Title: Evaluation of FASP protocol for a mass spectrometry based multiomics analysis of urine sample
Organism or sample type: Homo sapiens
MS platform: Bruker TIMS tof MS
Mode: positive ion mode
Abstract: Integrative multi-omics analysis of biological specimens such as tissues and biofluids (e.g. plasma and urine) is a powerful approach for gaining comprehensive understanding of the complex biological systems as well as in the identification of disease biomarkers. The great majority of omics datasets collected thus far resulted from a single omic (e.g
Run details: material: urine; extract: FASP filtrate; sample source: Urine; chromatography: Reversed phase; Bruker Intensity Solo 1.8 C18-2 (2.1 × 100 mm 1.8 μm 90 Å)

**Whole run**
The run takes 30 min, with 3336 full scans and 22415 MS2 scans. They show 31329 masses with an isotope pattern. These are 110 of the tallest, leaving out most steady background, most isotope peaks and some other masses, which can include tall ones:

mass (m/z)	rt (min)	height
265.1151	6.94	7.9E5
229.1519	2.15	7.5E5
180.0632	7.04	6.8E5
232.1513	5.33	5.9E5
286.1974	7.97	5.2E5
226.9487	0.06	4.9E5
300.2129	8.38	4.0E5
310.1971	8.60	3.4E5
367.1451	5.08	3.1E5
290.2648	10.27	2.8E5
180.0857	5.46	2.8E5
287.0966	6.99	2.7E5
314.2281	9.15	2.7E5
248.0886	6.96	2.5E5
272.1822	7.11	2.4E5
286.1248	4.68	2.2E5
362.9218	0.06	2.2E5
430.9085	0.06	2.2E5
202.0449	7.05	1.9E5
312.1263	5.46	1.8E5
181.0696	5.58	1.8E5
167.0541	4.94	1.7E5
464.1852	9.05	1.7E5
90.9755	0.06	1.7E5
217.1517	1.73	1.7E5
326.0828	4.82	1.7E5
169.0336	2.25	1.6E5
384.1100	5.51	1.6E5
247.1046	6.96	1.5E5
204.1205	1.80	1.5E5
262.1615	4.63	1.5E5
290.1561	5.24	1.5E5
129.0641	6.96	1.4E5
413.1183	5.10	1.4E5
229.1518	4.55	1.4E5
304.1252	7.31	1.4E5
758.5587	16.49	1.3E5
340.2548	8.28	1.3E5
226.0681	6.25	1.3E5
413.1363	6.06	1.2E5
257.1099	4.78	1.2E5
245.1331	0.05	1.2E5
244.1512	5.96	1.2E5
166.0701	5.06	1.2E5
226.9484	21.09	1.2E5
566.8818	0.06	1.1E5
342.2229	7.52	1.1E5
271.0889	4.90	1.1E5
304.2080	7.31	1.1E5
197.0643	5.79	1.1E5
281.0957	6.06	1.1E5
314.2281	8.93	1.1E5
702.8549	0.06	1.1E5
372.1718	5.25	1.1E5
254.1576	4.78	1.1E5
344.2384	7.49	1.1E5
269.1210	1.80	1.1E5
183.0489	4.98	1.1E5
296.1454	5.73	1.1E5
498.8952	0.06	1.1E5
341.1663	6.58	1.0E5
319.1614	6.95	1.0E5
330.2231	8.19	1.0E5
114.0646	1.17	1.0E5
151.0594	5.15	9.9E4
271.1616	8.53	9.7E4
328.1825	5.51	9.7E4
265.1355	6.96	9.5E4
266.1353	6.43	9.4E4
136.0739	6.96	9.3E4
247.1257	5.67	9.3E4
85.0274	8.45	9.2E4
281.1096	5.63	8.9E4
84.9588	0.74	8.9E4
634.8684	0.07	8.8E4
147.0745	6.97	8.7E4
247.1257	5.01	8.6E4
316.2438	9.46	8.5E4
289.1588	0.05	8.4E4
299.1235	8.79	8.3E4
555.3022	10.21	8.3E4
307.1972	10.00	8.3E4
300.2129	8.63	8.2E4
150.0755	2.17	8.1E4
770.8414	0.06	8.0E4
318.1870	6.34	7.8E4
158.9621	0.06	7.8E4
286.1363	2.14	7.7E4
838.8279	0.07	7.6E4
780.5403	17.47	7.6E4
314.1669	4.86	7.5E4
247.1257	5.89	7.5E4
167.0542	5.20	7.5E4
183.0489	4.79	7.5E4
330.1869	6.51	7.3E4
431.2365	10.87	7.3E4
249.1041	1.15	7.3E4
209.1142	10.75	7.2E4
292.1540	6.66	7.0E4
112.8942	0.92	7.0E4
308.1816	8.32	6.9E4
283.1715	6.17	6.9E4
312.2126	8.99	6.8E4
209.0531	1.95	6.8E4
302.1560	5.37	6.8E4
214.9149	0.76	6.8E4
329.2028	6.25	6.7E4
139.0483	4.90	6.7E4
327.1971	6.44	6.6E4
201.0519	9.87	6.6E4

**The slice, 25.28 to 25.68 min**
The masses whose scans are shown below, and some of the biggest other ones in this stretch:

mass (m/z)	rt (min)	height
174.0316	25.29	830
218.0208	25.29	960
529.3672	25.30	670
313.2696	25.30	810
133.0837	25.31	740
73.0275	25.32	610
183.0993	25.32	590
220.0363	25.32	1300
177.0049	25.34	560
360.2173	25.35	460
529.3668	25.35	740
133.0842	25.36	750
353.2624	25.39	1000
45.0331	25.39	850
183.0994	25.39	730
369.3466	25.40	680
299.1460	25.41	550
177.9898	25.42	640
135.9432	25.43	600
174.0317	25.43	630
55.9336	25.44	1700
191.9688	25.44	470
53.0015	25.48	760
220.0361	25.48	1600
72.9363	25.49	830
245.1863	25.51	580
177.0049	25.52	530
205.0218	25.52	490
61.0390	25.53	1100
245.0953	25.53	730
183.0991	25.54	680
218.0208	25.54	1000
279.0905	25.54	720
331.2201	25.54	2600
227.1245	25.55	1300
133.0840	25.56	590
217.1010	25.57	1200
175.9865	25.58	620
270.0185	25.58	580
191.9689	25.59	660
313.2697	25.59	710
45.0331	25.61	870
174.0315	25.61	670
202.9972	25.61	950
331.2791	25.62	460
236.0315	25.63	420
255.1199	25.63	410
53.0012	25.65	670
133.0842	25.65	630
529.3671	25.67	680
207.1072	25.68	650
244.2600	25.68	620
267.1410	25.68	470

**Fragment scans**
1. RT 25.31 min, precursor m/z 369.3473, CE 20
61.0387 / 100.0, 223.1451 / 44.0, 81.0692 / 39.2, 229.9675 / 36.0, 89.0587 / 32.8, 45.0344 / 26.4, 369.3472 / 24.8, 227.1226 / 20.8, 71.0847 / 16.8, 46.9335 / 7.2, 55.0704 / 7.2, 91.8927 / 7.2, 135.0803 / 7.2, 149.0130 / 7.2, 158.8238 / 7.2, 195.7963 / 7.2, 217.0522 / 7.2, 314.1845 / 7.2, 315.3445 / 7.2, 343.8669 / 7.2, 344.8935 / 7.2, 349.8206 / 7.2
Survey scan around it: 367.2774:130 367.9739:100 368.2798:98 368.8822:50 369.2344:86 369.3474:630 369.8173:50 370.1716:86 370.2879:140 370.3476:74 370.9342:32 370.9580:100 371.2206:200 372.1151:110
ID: Small ions: 89.0587 C4H9O2+, 71.0847 C5H11+, 45.0344 C2H5O+.

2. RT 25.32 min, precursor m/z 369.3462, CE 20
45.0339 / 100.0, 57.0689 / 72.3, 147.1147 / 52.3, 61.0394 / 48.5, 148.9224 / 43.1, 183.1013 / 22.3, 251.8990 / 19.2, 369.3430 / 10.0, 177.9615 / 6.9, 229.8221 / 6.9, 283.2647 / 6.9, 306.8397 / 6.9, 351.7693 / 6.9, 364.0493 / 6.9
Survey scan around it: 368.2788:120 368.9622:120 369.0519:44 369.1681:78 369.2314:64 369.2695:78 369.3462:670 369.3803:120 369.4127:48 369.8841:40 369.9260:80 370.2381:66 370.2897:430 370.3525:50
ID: Ranked ion formulas (unconfirmed): C22H45N2O2+ 0.73. If right, neutral C22H44N2O2, [M+H]+. If C22H45N2O2+: assigned product ions: 283.2647 C18H35O2+, 147.1147 C11H15+, 57.0689 C4H9+, 45.0339 C2H5O+.

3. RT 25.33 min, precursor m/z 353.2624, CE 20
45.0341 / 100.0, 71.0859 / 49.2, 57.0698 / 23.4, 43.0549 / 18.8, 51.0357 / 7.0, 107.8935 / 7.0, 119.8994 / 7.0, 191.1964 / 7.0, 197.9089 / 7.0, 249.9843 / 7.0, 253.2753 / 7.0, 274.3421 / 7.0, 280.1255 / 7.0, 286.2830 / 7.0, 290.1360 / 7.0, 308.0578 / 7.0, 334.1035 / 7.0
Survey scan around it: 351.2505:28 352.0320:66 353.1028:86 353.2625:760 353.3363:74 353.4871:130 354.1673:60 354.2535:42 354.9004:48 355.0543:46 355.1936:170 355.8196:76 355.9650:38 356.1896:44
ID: Small ions: 71.0859 C5H11+, 57.0698 C4H9+, 45.0341 C2H5O+, 43.0549 C3H7+. Ranked ion formulas (unconfirmed): C21H37O4+ 0.16.

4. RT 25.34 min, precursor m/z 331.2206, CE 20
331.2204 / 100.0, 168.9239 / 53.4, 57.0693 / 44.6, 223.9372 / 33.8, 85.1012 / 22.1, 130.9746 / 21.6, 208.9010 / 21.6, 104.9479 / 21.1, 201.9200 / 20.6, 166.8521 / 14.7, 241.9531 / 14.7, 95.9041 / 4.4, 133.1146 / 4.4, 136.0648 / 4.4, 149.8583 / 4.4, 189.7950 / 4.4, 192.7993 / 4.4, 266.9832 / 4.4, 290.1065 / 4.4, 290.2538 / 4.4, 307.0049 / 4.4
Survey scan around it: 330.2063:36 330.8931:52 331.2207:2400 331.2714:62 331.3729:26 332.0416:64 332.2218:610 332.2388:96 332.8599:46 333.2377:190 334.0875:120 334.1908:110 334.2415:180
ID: Small ions: 85.1012 C6H13+, 57.0693 C4H9+.

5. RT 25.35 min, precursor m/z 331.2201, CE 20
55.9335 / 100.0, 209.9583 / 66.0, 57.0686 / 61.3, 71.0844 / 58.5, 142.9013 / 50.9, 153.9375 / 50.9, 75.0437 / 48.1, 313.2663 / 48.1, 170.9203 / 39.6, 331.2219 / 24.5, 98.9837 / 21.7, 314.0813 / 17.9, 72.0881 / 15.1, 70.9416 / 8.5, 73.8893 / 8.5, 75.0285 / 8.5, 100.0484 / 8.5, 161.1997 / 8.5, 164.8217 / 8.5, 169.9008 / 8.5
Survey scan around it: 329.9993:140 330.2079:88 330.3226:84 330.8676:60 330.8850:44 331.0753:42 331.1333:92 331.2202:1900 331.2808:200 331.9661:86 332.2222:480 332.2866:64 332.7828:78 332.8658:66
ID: Best ion formula, uncertain: C16H31N2O5+. This spectrum alone may not be enough to confirm it. Much of the strong signal is not assigned to this ion.

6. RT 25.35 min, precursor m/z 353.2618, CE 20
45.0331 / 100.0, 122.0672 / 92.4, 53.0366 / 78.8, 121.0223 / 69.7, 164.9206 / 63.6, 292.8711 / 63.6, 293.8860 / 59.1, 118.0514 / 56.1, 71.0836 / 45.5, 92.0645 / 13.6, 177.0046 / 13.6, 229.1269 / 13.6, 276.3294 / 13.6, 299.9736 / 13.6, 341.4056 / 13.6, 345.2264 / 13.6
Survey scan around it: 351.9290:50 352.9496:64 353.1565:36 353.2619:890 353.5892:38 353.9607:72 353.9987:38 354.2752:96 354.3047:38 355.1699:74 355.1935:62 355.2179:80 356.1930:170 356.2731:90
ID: Best ion formula, uncertain: C21H37O4+. This ion alone may not settle the call. Much of the strong signal is not assigned to this ion.

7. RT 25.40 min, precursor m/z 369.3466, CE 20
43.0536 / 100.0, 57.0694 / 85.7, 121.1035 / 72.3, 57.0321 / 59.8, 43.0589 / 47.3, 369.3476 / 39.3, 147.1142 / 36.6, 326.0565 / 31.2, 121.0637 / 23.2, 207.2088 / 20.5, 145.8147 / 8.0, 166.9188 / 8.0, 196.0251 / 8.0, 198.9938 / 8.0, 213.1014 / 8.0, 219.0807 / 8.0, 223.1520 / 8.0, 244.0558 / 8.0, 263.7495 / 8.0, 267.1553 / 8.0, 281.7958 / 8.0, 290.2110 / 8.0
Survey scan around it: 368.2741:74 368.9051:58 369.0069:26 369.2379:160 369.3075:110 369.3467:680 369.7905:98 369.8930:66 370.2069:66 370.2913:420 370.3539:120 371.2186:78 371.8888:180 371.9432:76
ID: Small ions: 57.0694 C4H9+, 57.0321 C3H5O+, 43.0536 C3H7+.

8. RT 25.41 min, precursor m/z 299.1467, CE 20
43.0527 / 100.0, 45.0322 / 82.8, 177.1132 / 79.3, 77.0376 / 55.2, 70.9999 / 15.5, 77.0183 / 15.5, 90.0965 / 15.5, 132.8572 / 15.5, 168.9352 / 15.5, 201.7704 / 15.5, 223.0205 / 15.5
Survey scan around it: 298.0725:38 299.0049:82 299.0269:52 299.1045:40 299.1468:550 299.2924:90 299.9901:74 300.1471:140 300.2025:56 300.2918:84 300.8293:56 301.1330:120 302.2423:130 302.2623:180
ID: Ranked ion formulas (unconfirmed): C15H23O6+ 0.53; C16H19N4O2+ 0.18. If right, neutral C15H22O6, [M+H]+. If C15H23O6+: fragments: 177.1132 C8H17O4+, 77.0376 C6H5+, 45.0322 C2H5O+, 43.0527 C3H7+.

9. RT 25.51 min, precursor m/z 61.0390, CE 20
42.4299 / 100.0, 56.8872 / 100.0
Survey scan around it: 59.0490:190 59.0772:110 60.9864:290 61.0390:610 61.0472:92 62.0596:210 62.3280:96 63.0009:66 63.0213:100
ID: Best ion formula, uncertain: CH5N2O+. A better scan would help confirm this. Much of the strong signal is not assigned to this ion.

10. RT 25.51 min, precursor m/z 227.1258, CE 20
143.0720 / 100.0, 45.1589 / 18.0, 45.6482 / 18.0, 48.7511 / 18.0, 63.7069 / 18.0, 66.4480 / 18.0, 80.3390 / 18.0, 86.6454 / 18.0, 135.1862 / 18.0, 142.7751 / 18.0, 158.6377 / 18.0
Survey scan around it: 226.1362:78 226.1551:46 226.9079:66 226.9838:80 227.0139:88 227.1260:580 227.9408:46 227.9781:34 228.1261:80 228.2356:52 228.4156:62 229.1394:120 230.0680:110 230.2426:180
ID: Best ion formula, uncertain: C12H19O4+. A better scan would help confirm this. Much of the strong signal is not assigned to this ion.

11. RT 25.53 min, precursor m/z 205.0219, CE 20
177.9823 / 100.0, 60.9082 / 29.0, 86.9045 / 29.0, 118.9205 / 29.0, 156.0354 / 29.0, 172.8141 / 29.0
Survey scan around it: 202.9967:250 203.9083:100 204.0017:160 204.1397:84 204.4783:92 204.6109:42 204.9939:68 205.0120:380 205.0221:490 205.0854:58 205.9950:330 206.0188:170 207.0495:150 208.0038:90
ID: Likely inorganic or metal-containing ion. Confidence 0.65. The spectrum may be mixed.

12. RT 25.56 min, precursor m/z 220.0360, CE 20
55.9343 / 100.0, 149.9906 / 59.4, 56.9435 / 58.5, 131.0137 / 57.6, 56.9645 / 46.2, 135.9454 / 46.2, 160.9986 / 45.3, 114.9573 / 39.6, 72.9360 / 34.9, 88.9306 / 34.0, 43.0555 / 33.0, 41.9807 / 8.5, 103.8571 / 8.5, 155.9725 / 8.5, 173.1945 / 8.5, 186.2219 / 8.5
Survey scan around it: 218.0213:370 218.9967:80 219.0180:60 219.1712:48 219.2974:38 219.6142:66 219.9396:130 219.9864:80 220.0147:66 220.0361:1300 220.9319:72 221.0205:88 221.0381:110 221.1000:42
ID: Likely inorganic or metal-containing ion. Confidence 0.65.

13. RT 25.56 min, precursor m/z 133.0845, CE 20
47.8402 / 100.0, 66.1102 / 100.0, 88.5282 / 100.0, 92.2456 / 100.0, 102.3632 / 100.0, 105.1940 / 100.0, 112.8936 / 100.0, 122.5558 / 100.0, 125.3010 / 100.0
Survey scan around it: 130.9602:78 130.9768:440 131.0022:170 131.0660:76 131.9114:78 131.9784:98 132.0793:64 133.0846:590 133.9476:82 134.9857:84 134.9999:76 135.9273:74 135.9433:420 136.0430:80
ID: Best ion formula, uncertain: C6H13O3+. A better scan would help confirm this. Much of the strong signal is not assigned to this ion.

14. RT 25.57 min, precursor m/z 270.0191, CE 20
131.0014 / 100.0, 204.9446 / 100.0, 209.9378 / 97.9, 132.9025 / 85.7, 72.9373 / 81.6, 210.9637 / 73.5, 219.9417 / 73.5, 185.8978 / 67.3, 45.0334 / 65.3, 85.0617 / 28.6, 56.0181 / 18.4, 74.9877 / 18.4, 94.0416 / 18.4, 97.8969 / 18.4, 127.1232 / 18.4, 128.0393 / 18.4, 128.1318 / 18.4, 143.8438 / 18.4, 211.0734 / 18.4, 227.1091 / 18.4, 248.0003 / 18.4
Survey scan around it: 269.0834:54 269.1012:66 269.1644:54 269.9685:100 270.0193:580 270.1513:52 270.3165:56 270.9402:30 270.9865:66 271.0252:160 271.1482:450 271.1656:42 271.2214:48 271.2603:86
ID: Small ions: 45.0334 C2H5O+. Ranked ion formulas (unconfirmed): C11H10Cl2N3O+ 0.14.

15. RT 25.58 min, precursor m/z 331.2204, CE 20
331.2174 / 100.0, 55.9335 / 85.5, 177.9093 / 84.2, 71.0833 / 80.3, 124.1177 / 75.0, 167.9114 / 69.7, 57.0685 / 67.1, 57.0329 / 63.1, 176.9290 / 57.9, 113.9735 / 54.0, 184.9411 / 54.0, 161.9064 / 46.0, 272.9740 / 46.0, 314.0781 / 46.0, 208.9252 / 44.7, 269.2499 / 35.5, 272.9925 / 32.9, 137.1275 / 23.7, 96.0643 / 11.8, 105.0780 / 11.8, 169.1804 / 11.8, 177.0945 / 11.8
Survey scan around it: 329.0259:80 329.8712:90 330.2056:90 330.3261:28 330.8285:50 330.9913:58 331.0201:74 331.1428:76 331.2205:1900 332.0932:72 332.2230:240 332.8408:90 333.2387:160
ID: Small ions: 71.0833 C5H11+, 57.0685 C4H9+, 57.0329 C3H5O+.

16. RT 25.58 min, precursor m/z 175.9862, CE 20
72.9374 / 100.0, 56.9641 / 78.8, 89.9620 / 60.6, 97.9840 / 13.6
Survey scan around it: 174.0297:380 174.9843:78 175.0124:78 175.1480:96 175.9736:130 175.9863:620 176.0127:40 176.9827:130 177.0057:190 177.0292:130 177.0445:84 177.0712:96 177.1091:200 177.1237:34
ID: Likely inorganic or metal-containing ion. Confidence 0.65.

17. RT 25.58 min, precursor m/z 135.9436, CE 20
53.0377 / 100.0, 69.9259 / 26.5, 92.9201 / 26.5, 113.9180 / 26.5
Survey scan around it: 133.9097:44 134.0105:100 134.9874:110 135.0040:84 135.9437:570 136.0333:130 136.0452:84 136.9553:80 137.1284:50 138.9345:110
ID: Likely inorganic or metal-containing ion. Confidence 0.65.

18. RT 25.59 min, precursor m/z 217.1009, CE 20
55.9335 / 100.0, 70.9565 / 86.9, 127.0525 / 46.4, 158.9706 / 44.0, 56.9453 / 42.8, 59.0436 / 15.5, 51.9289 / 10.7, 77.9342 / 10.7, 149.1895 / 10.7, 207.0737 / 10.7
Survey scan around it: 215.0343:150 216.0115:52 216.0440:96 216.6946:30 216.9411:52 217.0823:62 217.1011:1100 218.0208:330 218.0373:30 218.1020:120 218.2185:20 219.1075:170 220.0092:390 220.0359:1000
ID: Likely inorganic or metal-containing ion. Confidence 0.80.

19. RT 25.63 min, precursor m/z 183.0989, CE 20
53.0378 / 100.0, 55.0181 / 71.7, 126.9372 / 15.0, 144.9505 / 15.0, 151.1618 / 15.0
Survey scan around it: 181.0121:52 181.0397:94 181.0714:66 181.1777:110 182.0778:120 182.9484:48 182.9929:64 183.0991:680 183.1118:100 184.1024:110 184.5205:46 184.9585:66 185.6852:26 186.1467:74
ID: Ranked ion formulas (unconfirmed): C10H15O3+ 0.34.

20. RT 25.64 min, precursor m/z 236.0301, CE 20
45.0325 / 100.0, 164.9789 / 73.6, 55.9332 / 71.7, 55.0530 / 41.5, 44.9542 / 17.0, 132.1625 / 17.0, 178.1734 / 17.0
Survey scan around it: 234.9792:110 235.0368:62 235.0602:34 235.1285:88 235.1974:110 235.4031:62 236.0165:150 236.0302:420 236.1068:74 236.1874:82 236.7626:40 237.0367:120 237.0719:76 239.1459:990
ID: Small ions: 55.0530 C4H7+, 45.0325 C2H5O+. The spectrum may be mixed.

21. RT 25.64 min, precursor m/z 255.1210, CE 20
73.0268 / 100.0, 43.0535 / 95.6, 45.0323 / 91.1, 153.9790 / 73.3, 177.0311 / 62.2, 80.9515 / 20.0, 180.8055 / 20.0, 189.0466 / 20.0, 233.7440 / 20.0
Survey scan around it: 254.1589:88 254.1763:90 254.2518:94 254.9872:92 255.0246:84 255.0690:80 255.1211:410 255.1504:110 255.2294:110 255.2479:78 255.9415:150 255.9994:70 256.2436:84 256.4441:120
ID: Small ions: 73.0268 C3H5O2+, 45.0323 C2H5O+, 43.0535 C3H7+. Ranked ion formulas (unconfirmed): C14H15N4O+ 0.42; C13H19O5+ 0.41. The spectrum may be mixed.

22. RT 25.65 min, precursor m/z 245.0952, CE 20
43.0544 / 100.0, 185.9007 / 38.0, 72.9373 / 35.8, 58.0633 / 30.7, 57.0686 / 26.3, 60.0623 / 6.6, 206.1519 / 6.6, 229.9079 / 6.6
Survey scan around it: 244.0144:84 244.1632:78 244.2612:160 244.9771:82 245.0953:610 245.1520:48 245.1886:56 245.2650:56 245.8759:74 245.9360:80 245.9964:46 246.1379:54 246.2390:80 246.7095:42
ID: Small ions: 58.0633 C3H8N+, 57.0686 C4H9+, 43.0544 C3H7+.

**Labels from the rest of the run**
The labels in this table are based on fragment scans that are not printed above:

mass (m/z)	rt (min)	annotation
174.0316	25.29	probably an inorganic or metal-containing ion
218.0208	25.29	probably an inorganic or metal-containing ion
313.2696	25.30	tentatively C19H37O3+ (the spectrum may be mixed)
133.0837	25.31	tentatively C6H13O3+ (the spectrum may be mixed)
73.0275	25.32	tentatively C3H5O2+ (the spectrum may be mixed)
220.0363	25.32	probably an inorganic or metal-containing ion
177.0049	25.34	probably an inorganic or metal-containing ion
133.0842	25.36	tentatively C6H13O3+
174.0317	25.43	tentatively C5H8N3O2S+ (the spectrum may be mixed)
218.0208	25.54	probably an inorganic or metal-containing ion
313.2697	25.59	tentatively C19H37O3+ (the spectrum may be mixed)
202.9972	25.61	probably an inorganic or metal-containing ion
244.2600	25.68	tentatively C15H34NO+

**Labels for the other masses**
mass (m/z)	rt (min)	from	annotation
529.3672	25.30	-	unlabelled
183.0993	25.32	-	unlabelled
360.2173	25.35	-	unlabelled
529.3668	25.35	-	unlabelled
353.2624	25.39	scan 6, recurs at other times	tentatively C21H37O4+ (the spectrum may be mixed) (perhaps background, or a peak's tail)
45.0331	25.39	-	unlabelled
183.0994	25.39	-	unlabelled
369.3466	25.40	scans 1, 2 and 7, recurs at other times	unlabelled (perhaps background, or a peak's tail)
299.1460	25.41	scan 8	unlabelled
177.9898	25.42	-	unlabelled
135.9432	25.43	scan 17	probably an inorganic or metal-containing ion
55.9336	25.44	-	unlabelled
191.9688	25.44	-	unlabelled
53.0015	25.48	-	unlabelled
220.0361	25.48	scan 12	probably an inorganic or metal-containing ion
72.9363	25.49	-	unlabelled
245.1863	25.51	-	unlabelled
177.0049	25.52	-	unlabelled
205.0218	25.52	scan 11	probably an inorganic or metal-containing ion
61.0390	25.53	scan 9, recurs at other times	tentatively CH5N2O+ (the spectrum may be mixed) (perhaps background, or a peak's tail)
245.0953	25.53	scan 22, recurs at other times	unlabelled (perhaps background, or a peak's tail)
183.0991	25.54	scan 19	unlabelled
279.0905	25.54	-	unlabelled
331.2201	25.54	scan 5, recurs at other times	tentatively C16H31N2O5+ (the spectrum may be mixed) (perhaps background, or a peak's tail)
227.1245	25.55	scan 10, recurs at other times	tentatively C12H19O4+ (the spectrum may be mixed) (perhaps background, or a peak's tail)
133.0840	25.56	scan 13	tentatively C6H13O3+ (the spectrum may be mixed)
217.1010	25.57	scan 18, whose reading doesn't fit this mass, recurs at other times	unlabelled (perhaps background, or a peak's tail)
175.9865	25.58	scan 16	probably an inorganic or metal-containing ion
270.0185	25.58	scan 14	unlabelled
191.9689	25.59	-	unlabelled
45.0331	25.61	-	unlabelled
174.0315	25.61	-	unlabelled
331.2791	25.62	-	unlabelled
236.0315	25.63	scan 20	unlabelled
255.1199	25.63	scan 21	unlabelled
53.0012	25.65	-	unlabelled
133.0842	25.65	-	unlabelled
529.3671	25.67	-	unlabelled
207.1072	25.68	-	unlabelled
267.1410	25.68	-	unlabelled